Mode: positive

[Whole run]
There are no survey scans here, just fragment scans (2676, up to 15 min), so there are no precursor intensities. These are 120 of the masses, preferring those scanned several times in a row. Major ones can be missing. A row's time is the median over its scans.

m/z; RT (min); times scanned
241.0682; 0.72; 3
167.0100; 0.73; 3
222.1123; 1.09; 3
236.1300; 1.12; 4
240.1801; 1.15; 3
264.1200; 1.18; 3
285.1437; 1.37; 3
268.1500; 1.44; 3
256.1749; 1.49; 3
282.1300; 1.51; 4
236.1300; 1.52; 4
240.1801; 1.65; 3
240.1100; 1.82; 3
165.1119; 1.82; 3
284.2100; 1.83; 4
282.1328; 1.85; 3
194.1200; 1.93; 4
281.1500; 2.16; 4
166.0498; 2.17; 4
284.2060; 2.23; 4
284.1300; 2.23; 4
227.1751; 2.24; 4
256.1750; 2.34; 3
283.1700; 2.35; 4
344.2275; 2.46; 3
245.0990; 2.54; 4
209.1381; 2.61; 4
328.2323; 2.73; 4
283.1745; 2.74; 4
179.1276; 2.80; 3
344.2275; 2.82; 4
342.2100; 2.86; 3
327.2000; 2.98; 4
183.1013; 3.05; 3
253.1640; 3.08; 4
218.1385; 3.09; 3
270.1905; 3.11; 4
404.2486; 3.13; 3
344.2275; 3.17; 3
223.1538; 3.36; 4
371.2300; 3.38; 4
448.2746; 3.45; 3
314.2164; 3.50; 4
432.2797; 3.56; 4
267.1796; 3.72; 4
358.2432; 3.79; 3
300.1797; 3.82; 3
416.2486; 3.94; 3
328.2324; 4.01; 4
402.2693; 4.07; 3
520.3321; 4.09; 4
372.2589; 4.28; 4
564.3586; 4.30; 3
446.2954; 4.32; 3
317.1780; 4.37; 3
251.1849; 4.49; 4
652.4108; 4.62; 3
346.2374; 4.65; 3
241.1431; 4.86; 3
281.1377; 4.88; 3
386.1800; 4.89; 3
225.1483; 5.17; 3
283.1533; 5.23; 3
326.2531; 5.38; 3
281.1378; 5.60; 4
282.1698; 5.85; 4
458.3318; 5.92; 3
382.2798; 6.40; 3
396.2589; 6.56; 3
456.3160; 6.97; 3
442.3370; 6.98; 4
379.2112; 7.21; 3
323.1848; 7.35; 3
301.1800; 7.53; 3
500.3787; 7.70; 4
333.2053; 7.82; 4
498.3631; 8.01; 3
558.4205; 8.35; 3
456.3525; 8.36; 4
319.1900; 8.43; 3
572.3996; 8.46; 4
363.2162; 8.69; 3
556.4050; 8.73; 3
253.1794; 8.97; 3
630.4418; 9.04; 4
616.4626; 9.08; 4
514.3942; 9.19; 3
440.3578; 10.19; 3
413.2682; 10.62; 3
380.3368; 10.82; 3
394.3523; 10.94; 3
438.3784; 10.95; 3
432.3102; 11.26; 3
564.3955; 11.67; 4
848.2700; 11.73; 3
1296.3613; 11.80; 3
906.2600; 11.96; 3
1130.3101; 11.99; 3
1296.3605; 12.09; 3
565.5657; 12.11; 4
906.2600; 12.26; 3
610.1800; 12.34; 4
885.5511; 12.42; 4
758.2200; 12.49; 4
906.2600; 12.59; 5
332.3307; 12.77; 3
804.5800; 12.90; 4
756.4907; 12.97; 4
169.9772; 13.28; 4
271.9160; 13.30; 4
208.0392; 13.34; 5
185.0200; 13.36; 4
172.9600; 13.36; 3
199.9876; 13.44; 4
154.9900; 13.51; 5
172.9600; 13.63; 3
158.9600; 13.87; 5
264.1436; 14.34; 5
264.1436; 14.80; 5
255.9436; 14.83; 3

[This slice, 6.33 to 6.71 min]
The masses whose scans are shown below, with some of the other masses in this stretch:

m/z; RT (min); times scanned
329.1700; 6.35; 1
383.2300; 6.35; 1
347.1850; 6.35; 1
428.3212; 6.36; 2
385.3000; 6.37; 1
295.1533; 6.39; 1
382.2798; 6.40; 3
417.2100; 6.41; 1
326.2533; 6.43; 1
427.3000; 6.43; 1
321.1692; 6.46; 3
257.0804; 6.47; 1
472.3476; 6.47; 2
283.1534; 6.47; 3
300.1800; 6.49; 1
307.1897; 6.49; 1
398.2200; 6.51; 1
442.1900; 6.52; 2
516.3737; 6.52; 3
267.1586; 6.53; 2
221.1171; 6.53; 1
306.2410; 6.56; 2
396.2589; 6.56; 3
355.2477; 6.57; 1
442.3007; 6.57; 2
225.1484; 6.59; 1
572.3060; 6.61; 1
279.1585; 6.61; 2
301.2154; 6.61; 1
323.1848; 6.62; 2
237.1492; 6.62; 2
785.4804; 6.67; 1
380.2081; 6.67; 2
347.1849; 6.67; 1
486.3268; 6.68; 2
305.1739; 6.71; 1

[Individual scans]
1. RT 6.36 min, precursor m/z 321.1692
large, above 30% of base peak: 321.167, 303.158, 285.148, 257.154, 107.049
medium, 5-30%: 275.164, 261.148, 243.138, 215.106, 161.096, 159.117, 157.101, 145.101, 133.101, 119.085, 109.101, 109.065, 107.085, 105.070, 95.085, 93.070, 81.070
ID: The ion is C18H25O5+.
Peak formulas, by exact mass:
m/z 81.070 C6H9+
m/z 93.070 C7H9+
m/z 95.085 C7H11+
m/z 105.070 C8H9+
m/z 107.049 C7H7O+
m/z 107.085 C8H11+
m/z 109.065 C7H9O+
m/z 109.101 C8H13+
m/z 119.085 C9H11+
m/z 157.101 C12H13+
m/z 161.096 C11H13O+
m/z 215.106 C14H15O2+
m/z 243.138 C16H19O2+ (C2H6O3 lost)
m/z 257.154 C17H21O2+ (CH2O2 + H2O lost)
m/z 261.148 C16H21O3+ (C2H4O2 lost)
m/z 275.164 C17H23O3+ (CH2O2 lost)
m/z 285.148 C18H21O3+ (2 H2O lost)
m/z 303.158 C18H23O4+ (H2O lost)
m/z 321.167 C18H25O5+ (precursor)

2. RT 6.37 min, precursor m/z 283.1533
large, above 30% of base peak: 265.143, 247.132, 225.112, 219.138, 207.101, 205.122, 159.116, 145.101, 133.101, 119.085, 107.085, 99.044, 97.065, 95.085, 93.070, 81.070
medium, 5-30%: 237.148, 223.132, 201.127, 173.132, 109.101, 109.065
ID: The ion is C15H23O5+.
Peak formulas, by exact mass:
m/z 81.070 C6H9+
m/z 93.070 C7H9+
m/z 95.085 C7H11+
m/z 97.065 C6H9O+
m/z 99.044 C5H7O2+
m/z 107.085 C8H11+
m/z 109.065 C7H9O+
m/z 109.101 C8H13+
m/z 119.085 C9H11+
m/z 173.132 C13H17+
m/z 201.127 C14H17O+
m/z 205.122 C13H17O2+ (C2H6O3 lost)
m/z 207.101 C12H15O3+ (C3H8O2 lost)
m/z 219.138 C14H19O2+ (CH2O2 + H2O lost)
m/z 223.132 C13H19O3+ (C2H4O2 lost)
m/z 225.112 C12H17O4+ (C3H6O lost)
m/z 237.148 C14H21O3+ (CH2O2 lost)
m/z 247.132 C15H19O3+ (2 H2O lost)
m/z 265.143 C15H21O4+ (H2O lost)

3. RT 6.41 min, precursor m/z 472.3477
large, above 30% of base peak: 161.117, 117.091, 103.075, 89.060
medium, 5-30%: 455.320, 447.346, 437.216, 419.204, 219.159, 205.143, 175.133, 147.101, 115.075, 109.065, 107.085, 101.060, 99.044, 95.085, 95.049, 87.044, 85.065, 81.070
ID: Ion C22H50NO9+, likely [M+NH4]+ of C22H46O9; structure open. Likely class: Organooxygen compounds.
Peak formulas, by exact mass:
m/z 81.070 C6H9+
m/z 85.065 C5H9O+
m/z 87.044 C4H7O2+
m/z 89.060 C4H9O2+
m/z 95.049 C6H7O+
m/z 95.085 C7H11+
m/z 99.044 C5H7O2+
m/z 101.060 C5H9O2+
m/z 103.075 C5H11O2+
m/z 107.085 C8H11+
m/z 109.065 C7H9O+
m/z 115.075 C6H11O2+
m/z 117.091 C6H13O2+
m/z 147.101 C7H15O3+
m/z 161.117 C8H17O3+
m/z 175.133 C9H19O3+
m/z 205.143 C10H21O4+
m/z 219.159 C11H23O4+
m/z 455.320 C22H47O9+ (NH3 lost)
Ranked candidates for C22H46O9 [M+NH4]+:
OCCCOCCCOCCCOCCCOCCCOCCCOCCOCCO (in silico), p=0.09
CC(CO)OCC(C)OCC(C)OCC(C)OCC(C)OCC(C)OCCOCCO (in silico), p=0.03
not listed, p=0.88

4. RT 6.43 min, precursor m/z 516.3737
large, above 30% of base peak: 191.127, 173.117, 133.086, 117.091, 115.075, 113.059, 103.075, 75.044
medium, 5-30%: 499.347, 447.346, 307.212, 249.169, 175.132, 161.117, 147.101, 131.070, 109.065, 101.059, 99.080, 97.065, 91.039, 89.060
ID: Ion C24H54NO10+, likely [M+NH4]+ of C24H50O10; structure open.
Peak formulas, by exact mass:
m/z 75.044 C3H7O2+
m/z 89.060 C4H9O2+
m/z 91.039 C3H7O3+
m/z 97.065 C6H9O+
m/z 99.080 C6H11O+
m/z 101.059 C5H9O2+
m/z 103.075 C5H11O2+
m/z 109.065 C7H9O+
m/z 113.059 C6H9O2+
m/z 115.075 C6H11O2+
m/z 117.091 C6H13O2+
m/z 131.070 C6H11O3+
m/z 147.101 C7H15O3+
m/z 161.117 C8H17O3+
m/z 173.117 C9H17O3+
m/z 175.132 C9H19O3+
m/z 191.127 C9H19O4+
m/z 249.169 C12H25O5+
m/z 499.347 C24H51O10+ (NH3 lost)

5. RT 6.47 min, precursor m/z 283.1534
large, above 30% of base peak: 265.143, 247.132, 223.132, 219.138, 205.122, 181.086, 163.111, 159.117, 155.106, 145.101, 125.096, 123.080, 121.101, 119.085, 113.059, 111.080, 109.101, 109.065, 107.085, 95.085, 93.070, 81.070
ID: The ion is C15H23O5+.
Peak formulas, by exact mass:
m/z 81.070 C6H9+
m/z 93.070 C7H9+
m/z 95.085 C7H11+
m/z 107.085 C8H11+
m/z 109.065 C7H9O+
m/z 109.101 C8H13+
m/z 111.080 C7H11O+
m/z 113.059 C6H9O2+
m/z 119.085 C9H11+
m/z 123.080 C8H11O+
m/z 125.096 C8H13O+
m/z 155.106 C9H15O2+
m/z 163.111 C11H15O+
m/z 181.086 C10H13O3+
m/z 205.122 C13H17O2+ (C2H6O3 lost)
m/z 219.138 C14H19O2+ (CH2O2 + H2O lost)
m/z 223.132 C13H19O3+ (C2H4O2 lost)
m/z 247.132 C15H19O3+ (2 H2O lost)
m/z 265.143 C15H21O4+ (H2O lost)

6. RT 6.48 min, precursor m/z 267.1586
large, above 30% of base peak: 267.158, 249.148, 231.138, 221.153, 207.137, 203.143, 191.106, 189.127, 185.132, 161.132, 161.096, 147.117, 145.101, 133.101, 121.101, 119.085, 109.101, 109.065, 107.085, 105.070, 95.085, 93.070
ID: The ion is C15H23O4+. Likely class: Prenol lipids.
Peak formulas, by exact mass:
m/z 93.070 C7H9+
m/z 95.085 C7H11+
m/z 105.070 C8H9+
m/z 107.085 C8H11+
m/z 109.065 C7H9O+
m/z 109.101 C8H13+
m/z 119.085 C9H11+
m/z 147.117 C11H15+
m/z 161.096 C11H13O+
m/z 161.132 C12H17+
m/z 185.132 C14H17+
m/z 189.127 C13H17O+ (C2H6O3 lost)
m/z 191.106 C12H15O2+ (C3H8O2 lost)
m/z 203.143 C14H19O+ (CH2O2 + H2O lost)
m/z 207.137 C13H19O2+ (C2H4O2 lost)
m/z 221.153 C14H21O2+ (CH2O2 lost)
m/z 231.138 C15H19O2+ (2 H2O lost)
m/z 249.148 C15H21O3+ (H2O lost)
m/z 267.158 C15H23O4+ (precursor)

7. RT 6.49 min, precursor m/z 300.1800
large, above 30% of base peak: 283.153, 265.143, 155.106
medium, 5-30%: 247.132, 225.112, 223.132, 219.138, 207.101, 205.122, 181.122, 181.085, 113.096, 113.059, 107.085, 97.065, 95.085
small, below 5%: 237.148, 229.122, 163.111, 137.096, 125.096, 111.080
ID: Ion C15H26NO5+, likely [M+NH4]+ of C15H22O5; structure open.
Peak formulas, by exact mass:
m/z 95.085 C7H11+
m/z 97.065 C6H9O+
m/z 107.085 C8H11+
m/z 113.059 C6H9O2+
m/z 113.096 C7H13O+
m/z 155.106 C9H15O2+
m/z 181.085 C10H13O3+
m/z 181.122 C11H17O2+
m/z 205.122 C13H17O2+
m/z 207.101 C12H15O3+
m/z 219.138 C14H19O2+
m/z 223.132 C13H19O3+ (C2H7NO2 lost)
m/z 225.112 C12H17O4+ (C3H9NO lost)
m/z 247.132 C15H19O3+ (2 H2O + NH3 lost)
m/z 265.143 C15H21O4+ (H2O + NH3 lost)
m/z 283.153 C15H23O5+ (NH3 lost)

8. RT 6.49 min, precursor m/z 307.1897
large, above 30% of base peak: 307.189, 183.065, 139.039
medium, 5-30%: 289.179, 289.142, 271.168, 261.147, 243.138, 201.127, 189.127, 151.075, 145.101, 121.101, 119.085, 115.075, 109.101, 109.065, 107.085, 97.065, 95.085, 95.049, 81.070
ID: The ion is C18H27O4+.
Peak formulas, by exact mass:
m/z 81.070 C6H9+
m/z 95.049 C6H7O+
m/z 95.085 C7H11+
m/z 97.065 C6H9O+
m/z 107.085 C8H11+
m/z 109.065 C7H9O+
m/z 109.101 C8H13+
m/z 115.075 C6H11O2+
m/z 119.085 C9H11+
m/z 139.039 C7H7O3+
m/z 151.075 C9H11O2+
m/z 183.065 C9H11O4+
m/z 189.127 C13H17O+
m/z 201.127 C14H17O+
m/z 243.138 C16H19O2+
m/z 261.147 C16H21O3+ (C2H6O lost)
m/z 271.168 C18H23O2+ (2 H2O lost)
m/z 289.179 C18H25O3+ (H2O lost)
m/z 307.189 C18H27O4+ (precursor)

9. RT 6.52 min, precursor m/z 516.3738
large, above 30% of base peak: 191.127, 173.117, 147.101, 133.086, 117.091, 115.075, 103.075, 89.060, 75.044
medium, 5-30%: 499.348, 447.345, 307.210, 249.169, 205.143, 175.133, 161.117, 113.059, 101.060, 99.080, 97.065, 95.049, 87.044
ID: Ion C24H54NO10+, likely [M+NH4]+ of C24H50O10; structure open.
Peak formulas, by exact mass:
m/z 75.044 C3H7O2+
m/z 87.044 C4H7O2+
m/z 89.060 C4H9O2+
m/z 95.049 C6H7O+
m/z 97.065 C6H9O+
m/z 99.080 C6H11O+
m/z 101.060 C5H9O2+
m/z 103.075 C5H11O2+
m/z 113.059 C6H9O2+
m/z 115.075 C6H11O2+
m/z 117.091 C6H13O2+
m/z 147.101 C7H15O3+
m/z 161.117 C8H17O3+
m/z 173.117 C9H17O3+
m/z 175.133 C9H19O3+
m/z 191.127 C9H19O4+
m/z 205.143 C10H21O4+
m/z 249.169 C12H25O5+
m/z 499.348 C24H51O10+ (NH3 lost)

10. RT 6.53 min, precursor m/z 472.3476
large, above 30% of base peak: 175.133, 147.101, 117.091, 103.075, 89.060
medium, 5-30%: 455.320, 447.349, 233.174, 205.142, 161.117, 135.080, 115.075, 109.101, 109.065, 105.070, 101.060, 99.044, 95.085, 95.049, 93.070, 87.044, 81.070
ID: Ion C22H50NO9+, likely [M+NH4]+ of C22H46O9; structure open. Likely class: Organooxygen compounds.
Peak formulas, by exact mass:
m/z 81.070 C6H9+
m/z 87.044 C4H7O2+
m/z 89.060 C4H9O2+
m/z 93.070 C7H9+
m/z 95.049 C6H7O+
m/z 95.085 C7H11+
m/z 99.044 C5H7O2+
m/z 101.060 C5H9O2+
m/z 103.075 C5H11O2+
m/z 105.070 C8H9+
m/z 109.065 C7H9O+
m/z 109.101 C8H13+
m/z 115.075 C6H11O2+
m/z 117.091 C6H13O2+
m/z 135.080 C9H11O+
m/z 147.101 C7H15O3+
m/z 161.117 C8H17O3+
m/z 175.133 C9H19O3+
m/z 205.142 C10H21O4+
m/z 233.174 C12H25O4+
m/z 455.320 C22H47O9+ (NH3 lost)
Ranked candidates for C22H46O9 [M+NH4]+:
OCCCOCCCOCCCOCCCOCCCOCCCOCCOCCO (in silico), p=0.09
CC(CO)OCC(C)OCC(C)OCC(C)OCC(C)OCC(C)OCCOCCO (in silico), p=0.03
not listed, p=0.88

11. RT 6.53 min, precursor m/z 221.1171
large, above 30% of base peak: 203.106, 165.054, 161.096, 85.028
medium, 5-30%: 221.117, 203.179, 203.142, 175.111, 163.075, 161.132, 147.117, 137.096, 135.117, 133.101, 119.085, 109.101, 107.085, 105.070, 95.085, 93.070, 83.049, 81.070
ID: The ion is C13H17O3+.
Peak formulas, by exact mass:
m/z 81.070 C6H9+
m/z 83.049 C5H7O+
m/z 85.028 C4H5O2+
m/z 93.070 C7H9+
m/z 95.085 C7H11+
m/z 105.070 C8H9+
m/z 107.085 C8H11+
m/z 109.101 C8H13+
m/z 119.085 C9H11+
m/z 135.117 C10H15+ (C3H2O3 lost)
m/z 137.096 C9H13O+ (C4H4O2 lost)
m/z 147.117 C11H15+ (C2H2O3 lost)
m/z 161.096 C11H13O+ (C2H4O2 lost)
m/z 163.075 C10H11O2+ (C3H6O lost)
m/z 165.054 C9H9O3+ (C4H8 lost)
m/z 175.111 C12H15O+ (CH2O2 lost)
m/z 203.106 C13H15O2+ (H2O lost)
m/z 221.117 C13H17O3+ (precursor)

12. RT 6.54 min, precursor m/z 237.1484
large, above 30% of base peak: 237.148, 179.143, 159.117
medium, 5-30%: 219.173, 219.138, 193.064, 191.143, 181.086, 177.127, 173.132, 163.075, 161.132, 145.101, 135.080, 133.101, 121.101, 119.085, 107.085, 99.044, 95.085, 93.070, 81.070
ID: The ion is C14H21O3+.
Peak formulas, by exact mass:
m/z 81.070 C6H9+
m/z 93.070 C7H9+
m/z 95.085 C7H11+
m/z 99.044 C5H7O2+
m/z 107.085 C8H11+
m/z 119.085 C9H11+
m/z 135.080 C9H11O+
m/z 161.132 C12H17+ (C2H4O3 lost)
m/z 163.075 C10H11O2+ (C4H10O lost)
m/z 173.132 C13H17+ (CH2O2 + H2O lost)
m/z 177.127 C12H17O+ (C2H4O2 lost)
m/z 179.143 C12H19O+ (C2H2O2 lost)
m/z 181.086 C10H13O3+ (C4H8 lost)
m/z 191.143 C13H19O+ (CH2O2 lost)
m/z 219.138 C14H19O2+ (H2O lost)
m/z 237.148 C14H21O3+ (precursor)

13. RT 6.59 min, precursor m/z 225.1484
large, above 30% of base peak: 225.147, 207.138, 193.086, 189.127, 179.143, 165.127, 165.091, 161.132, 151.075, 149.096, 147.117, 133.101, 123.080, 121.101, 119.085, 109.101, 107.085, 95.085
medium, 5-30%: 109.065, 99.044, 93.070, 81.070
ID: Ion C13H21O3+, likely [M+H]+ of C13H20O3; structure open.
Peak formulas, by exact mass:
m/z 81.070 C6H9+
m/z 93.070 C7H9+
m/z 95.085 C7H11+
m/z 99.044 C5H7O2+
m/z 107.085 C8H11+
m/z 109.065 C7H9O+
m/z 109.101 C8H13+
m/z 119.085 C9H11+
m/z 123.080 C8H11O+
m/z 147.117 C11H15+ (C2H6O3 lost)
m/z 149.096 C10H13O+ (C3H8O2 lost)
m/z 151.075 C9H11O2+ (C4H10O lost)
m/z 161.132 C12H17+ (CH2O2 + H2O lost)
m/z 165.091 C10H13O2+ (C3H8O lost)
m/z 165.127 C11H17O+ (C2H4O2 lost)
m/z 179.143 C12H19O+ (CH2O2 lost)
m/z 189.127 C13H17O+ (2 H2O lost)
m/z 207.138 C13H19O2+ (H2O lost)
m/z 225.147 C13H21O3+ (precursor)

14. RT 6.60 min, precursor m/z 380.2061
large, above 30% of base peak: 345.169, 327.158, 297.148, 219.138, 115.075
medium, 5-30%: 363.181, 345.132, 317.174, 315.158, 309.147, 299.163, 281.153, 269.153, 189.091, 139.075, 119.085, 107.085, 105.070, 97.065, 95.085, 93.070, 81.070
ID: Ion C20H30NO6+, likely [M+NH4]+ of C20H26O6; structure open.
Peak formulas, by exact mass:
m/z 81.070 C6H9+
m/z 93.070 C7H9+
m/z 95.085 C7H11+
m/z 97.065 C6H9O+
m/z 105.070 C8H9+
m/z 107.085 C8H11+
m/z 115.075 C6H11O2+
m/z 119.085 C9H11+
m/z 139.075 C8H11O2+
m/z 189.091 C12H13O2+
m/z 219.138 C14H19O2+
m/z 269.153 C18H21O2+
m/z 281.153 C19H21O2+
m/z 297.148 C19H21O3+
m/z 299.163 C19H23O3+
m/z 309.147 C20H21O3+
m/z 315.158 C19H23O4+
m/z 317.174 C19H25O4+ (CH5NO2 lost)
m/z 327.158 C20H23O4+ (2 H2O + NH3 lost)
m/z 345.169 C20H25O5+ (H2O + NH3 lost)
Ranked candidates for C20H26O6 [M+NH4]+:
Enmein, C=C1C(=O)C23CC1CCC2C12COC(O)C1C(C)(C)C(O)CC2OC3=O, p=0.19
CC1CC2OC(=O)C3(C)C(=O)CCC(C)(C23)C1(O)CCC1C=COC1=O, p=0.04
not listed, p=0.77

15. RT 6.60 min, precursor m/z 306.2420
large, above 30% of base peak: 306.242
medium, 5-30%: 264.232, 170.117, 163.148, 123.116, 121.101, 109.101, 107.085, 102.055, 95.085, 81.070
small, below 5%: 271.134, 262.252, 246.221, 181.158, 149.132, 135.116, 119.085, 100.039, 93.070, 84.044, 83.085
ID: The ion is C19H32NO2+.
Peak formulas, by exact mass:
m/z 81.070 C6H9+
m/z 83.085 C6H11+
m/z 84.044 C4H6NO+
m/z 93.070 C7H9+
m/z 95.085 C7H11+
m/z 100.039 C4H6NO2+
m/z 102.055 C4H8NO2+
m/z 107.085 C8H11+
m/z 109.101 C8H13+
m/z 119.085 C9H11+
m/z 123.116 C9H15+
m/z 135.116 C10H15+
m/z 149.132 C11H17+
m/z 163.148 C12H19+
m/z 170.117 C9H16NO2+
m/z 181.158 C12H21O+
m/z 246.221 C17H28N+ (C2H4O2 lost)
m/z 262.252 C18H32N+ (CO2 lost)
m/z 264.232 C17H30NO+ (C2H2O lost)
m/z 306.242 C19H32NO2+ (precursor)

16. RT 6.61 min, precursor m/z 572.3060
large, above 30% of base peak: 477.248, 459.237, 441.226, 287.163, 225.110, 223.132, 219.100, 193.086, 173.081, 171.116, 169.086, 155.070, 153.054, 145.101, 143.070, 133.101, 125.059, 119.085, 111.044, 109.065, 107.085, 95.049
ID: The ion is C28H46NO11+.
Peak formulas, by exact mass:
m/z 95.049 C6H7O+
m/z 107.085 C8H11+
m/z 109.065 C7H9O+
m/z 111.044 C6H7O2+
m/z 119.085 C9H11+
m/z 125.059 C7H9O2+
m/z 143.070 C7H11O3+
m/z 153.054 C8H9O3+
m/z 155.070 C8H11O3+
m/z 169.086 C9H13O3+
m/z 171.116 C13H15+
m/z 173.081 C8H13O4+
m/z 193.086 C11H13O3+
m/z 219.100 C13H15O3+
m/z 223.132 C13H19O3+
m/z 287.163 C18H23O3+
m/z 441.226 C26H33O6+
m/z 459.237 C26H35O7+
m/z 477.248 C26H37O8+

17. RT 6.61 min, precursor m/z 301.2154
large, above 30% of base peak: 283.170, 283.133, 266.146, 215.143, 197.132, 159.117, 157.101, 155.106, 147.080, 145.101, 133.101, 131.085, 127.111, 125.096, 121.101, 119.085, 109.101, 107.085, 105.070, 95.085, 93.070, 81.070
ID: The ion is C20H29O2+.
Peak formulas, by exact mass:
m/z 81.070 C6H9+
m/z 93.070 C7H9+
m/z 95.085 C7H11+
m/z 105.070 C8H9+
m/z 107.085 C8H11+
m/z 109.101 C8H13+
m/z 119.085 C9H11+
m/z 125.096 C8H13O+
m/z 127.111 C8H15O+
m/z 131.085 C10H11+
m/z 147.080 C10H11O+
m/z 155.106 C9H15O2+
m/z 157.101 C12H13+
m/z 197.132 C15H17+
m/z 215.143 C15H19O+ (C5H10O lost)

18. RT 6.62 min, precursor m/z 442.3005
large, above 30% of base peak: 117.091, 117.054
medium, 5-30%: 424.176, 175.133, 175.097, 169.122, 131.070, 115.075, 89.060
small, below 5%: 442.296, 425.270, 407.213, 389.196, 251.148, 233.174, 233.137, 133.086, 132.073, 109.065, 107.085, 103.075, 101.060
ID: Ion C20H44NO9+, likely [M+NH4]+ of C20H40O9; structure open.
Peak formulas, by exact mass:
m/z 89.060 C4H9O2+
m/z 101.060 C5H9O2+
m/z 115.075 C6H11O2+
m/z 117.054 C5H9O3+
m/z 117.091 C6H13O2+
m/z 131.070 C6H11O3+
m/z 169.122 C10H17O2+
m/z 175.097 C8H15O4+
m/z 175.133 C9H19O3+
m/z 442.296 C20H44NO9+ (precursor)

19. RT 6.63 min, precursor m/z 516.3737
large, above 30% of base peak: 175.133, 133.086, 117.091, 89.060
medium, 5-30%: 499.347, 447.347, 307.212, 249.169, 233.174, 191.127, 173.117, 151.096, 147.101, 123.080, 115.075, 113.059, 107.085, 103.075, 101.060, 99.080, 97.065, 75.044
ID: Ion C24H54NO10+, likely [M+NH4]+ of C24H50O10; structure open.
Peak formulas, by exact mass:
m/z 75.044 C3H7O2+
m/z 89.060 C4H9O2+
m/z 97.065 C6H9O+
m/z 99.080 C6H11O+
m/z 101.060 C5H9O2+
m/z 103.075 C5H11O2+
m/z 107.085 C8H11+
m/z 113.059 C6H9O2+
m/z 115.075 C6H11O2+
m/z 117.091 C6H13O2+
m/z 123.080 C8H11O+
m/z 147.101 C7H15O3+
m/z 151.096 C6H15O4+
m/z 173.117 C9H17O3+
m/z 175.133 C9H19O3+
m/z 191.127 C9H19O4+
m/z 233.174 C12H25O4+
m/z 249.169 C12H25O5+
m/z 499.347 C24H51O10+ (NH3 lost)

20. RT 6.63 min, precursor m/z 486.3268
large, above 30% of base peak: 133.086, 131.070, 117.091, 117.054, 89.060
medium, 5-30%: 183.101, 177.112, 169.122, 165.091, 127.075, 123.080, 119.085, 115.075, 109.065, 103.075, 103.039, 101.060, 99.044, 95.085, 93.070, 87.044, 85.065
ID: Ion C22H48NO10+, likely [M+NH4]+ of C22H44O10; structure open.
Peak formulas, by exact mass:
m/z 85.065 C5H9O+
m/z 87.044 C4H7O2+
m/z 89.060 C4H9O2+
m/z 93.070 C7H9+
m/z 95.085 C7H11+
m/z 99.044 C5H7O2+
m/z 101.060 C5H9O2+
m/z 103.039 C4H7O3+
m/z 103.075 C5H11O2+
m/z 109.065 C7H9O+
m/z 115.075 C6H11O2+
m/z 117.054 C5H9O3+
m/z 117.091 C6H13O2+
m/z 119.085 C9H11+
m/z 123.080 C8H11O+
m/z 127.075 C7H11O2+
m/z 131.070 C6H11O3+
m/z 165.091 C10H13O2+
m/z 169.122 C10H17O2+
m/z 177.112 C8H17O4+
m/z 183.101 C10H15O3+
Ranked candidates for C22H44O10 [M+NH4]+:
CCOC(=O)CCOCCOCCOCCOCCOCCOCCOCCOC(C)C, p=0.07
COCCOCCOCCOCCOCCOCCOCCOCCC(=O)OC(C)(C)C, p=0.04
not listed, p=0.89

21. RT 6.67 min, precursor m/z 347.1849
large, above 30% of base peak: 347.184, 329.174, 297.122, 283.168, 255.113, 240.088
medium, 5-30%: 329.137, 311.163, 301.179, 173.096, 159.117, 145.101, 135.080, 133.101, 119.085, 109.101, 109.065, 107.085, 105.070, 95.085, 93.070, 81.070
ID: The ion is C20H27O5+.
Peak formulas, by exact mass:
m/z 81.070 C6H9+
m/z 93.070 C7H9+
m/z 95.085 C7H11+
m/z 105.070 C8H9+
m/z 107.085 C8H11+
m/z 109.065 C7H9O+
m/z 109.101 C8H13+
m/z 119.085 C9H11+
m/z 135.080 C9H11O+
m/z 173.096 C12H13O+
m/z 283.168 C19H23O2+ (CH2O2 + H2O lost)
m/z 301.179 C19H25O3+ (CH2O2 lost)
m/z 311.163 C20H23O3+ (2 H2O lost)
m/z 329.174 C20H25O4+ (H2O lost)
m/z 347.184 C20H27O5+ (precursor)

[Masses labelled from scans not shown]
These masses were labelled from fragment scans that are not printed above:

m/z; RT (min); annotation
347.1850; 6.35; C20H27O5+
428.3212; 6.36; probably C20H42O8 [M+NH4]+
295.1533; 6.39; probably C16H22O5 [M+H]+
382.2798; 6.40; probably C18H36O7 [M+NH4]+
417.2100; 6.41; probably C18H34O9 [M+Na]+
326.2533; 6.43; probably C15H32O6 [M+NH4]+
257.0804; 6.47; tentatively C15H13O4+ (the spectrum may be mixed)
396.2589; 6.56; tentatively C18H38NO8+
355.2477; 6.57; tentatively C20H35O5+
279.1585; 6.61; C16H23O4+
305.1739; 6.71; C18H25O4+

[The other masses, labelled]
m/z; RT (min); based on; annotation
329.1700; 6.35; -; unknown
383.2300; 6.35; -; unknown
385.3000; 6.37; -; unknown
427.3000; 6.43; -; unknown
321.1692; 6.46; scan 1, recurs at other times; C18H25O5+ (perhaps background, or a peak's tail)
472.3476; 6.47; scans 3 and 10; probably C22H46O9 [M+NH4]+
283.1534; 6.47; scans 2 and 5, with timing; probably [M+H]+ of the molecule that gives 300.1800 (C15H22O5)
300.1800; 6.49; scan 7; probably C15H22O5 [M+NH4]+
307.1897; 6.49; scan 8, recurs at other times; C18H27O4+ (perhaps background, or a peak's tail)
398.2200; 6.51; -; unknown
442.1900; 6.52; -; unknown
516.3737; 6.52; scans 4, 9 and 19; probably C24H50O10 [M+NH4]+
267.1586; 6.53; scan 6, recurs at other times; C15H23O4+ (perhaps background, or a peak's tail)
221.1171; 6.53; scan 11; C13H17O3+
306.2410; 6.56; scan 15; C19H32NO2+
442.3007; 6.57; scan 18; probably C20H40O9 [M+NH4]+
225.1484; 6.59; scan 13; probably C13H20O3 [M+H]+
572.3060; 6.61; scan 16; C28H46NO11+
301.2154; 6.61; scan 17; C20H29O2+
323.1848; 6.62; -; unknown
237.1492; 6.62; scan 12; C14H21O3+
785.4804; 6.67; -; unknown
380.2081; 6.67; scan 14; probably C20H26O6 [M+NH4]+
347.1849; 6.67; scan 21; C20H27O5+
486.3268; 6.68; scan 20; probably C22H44O10 [M+NH4]+

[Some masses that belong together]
- At 6.49 min, 2 masses probably come from one molecule, C15H22O5: 300.1800 [M+NH4]+ and 283.1534 [M+H]+.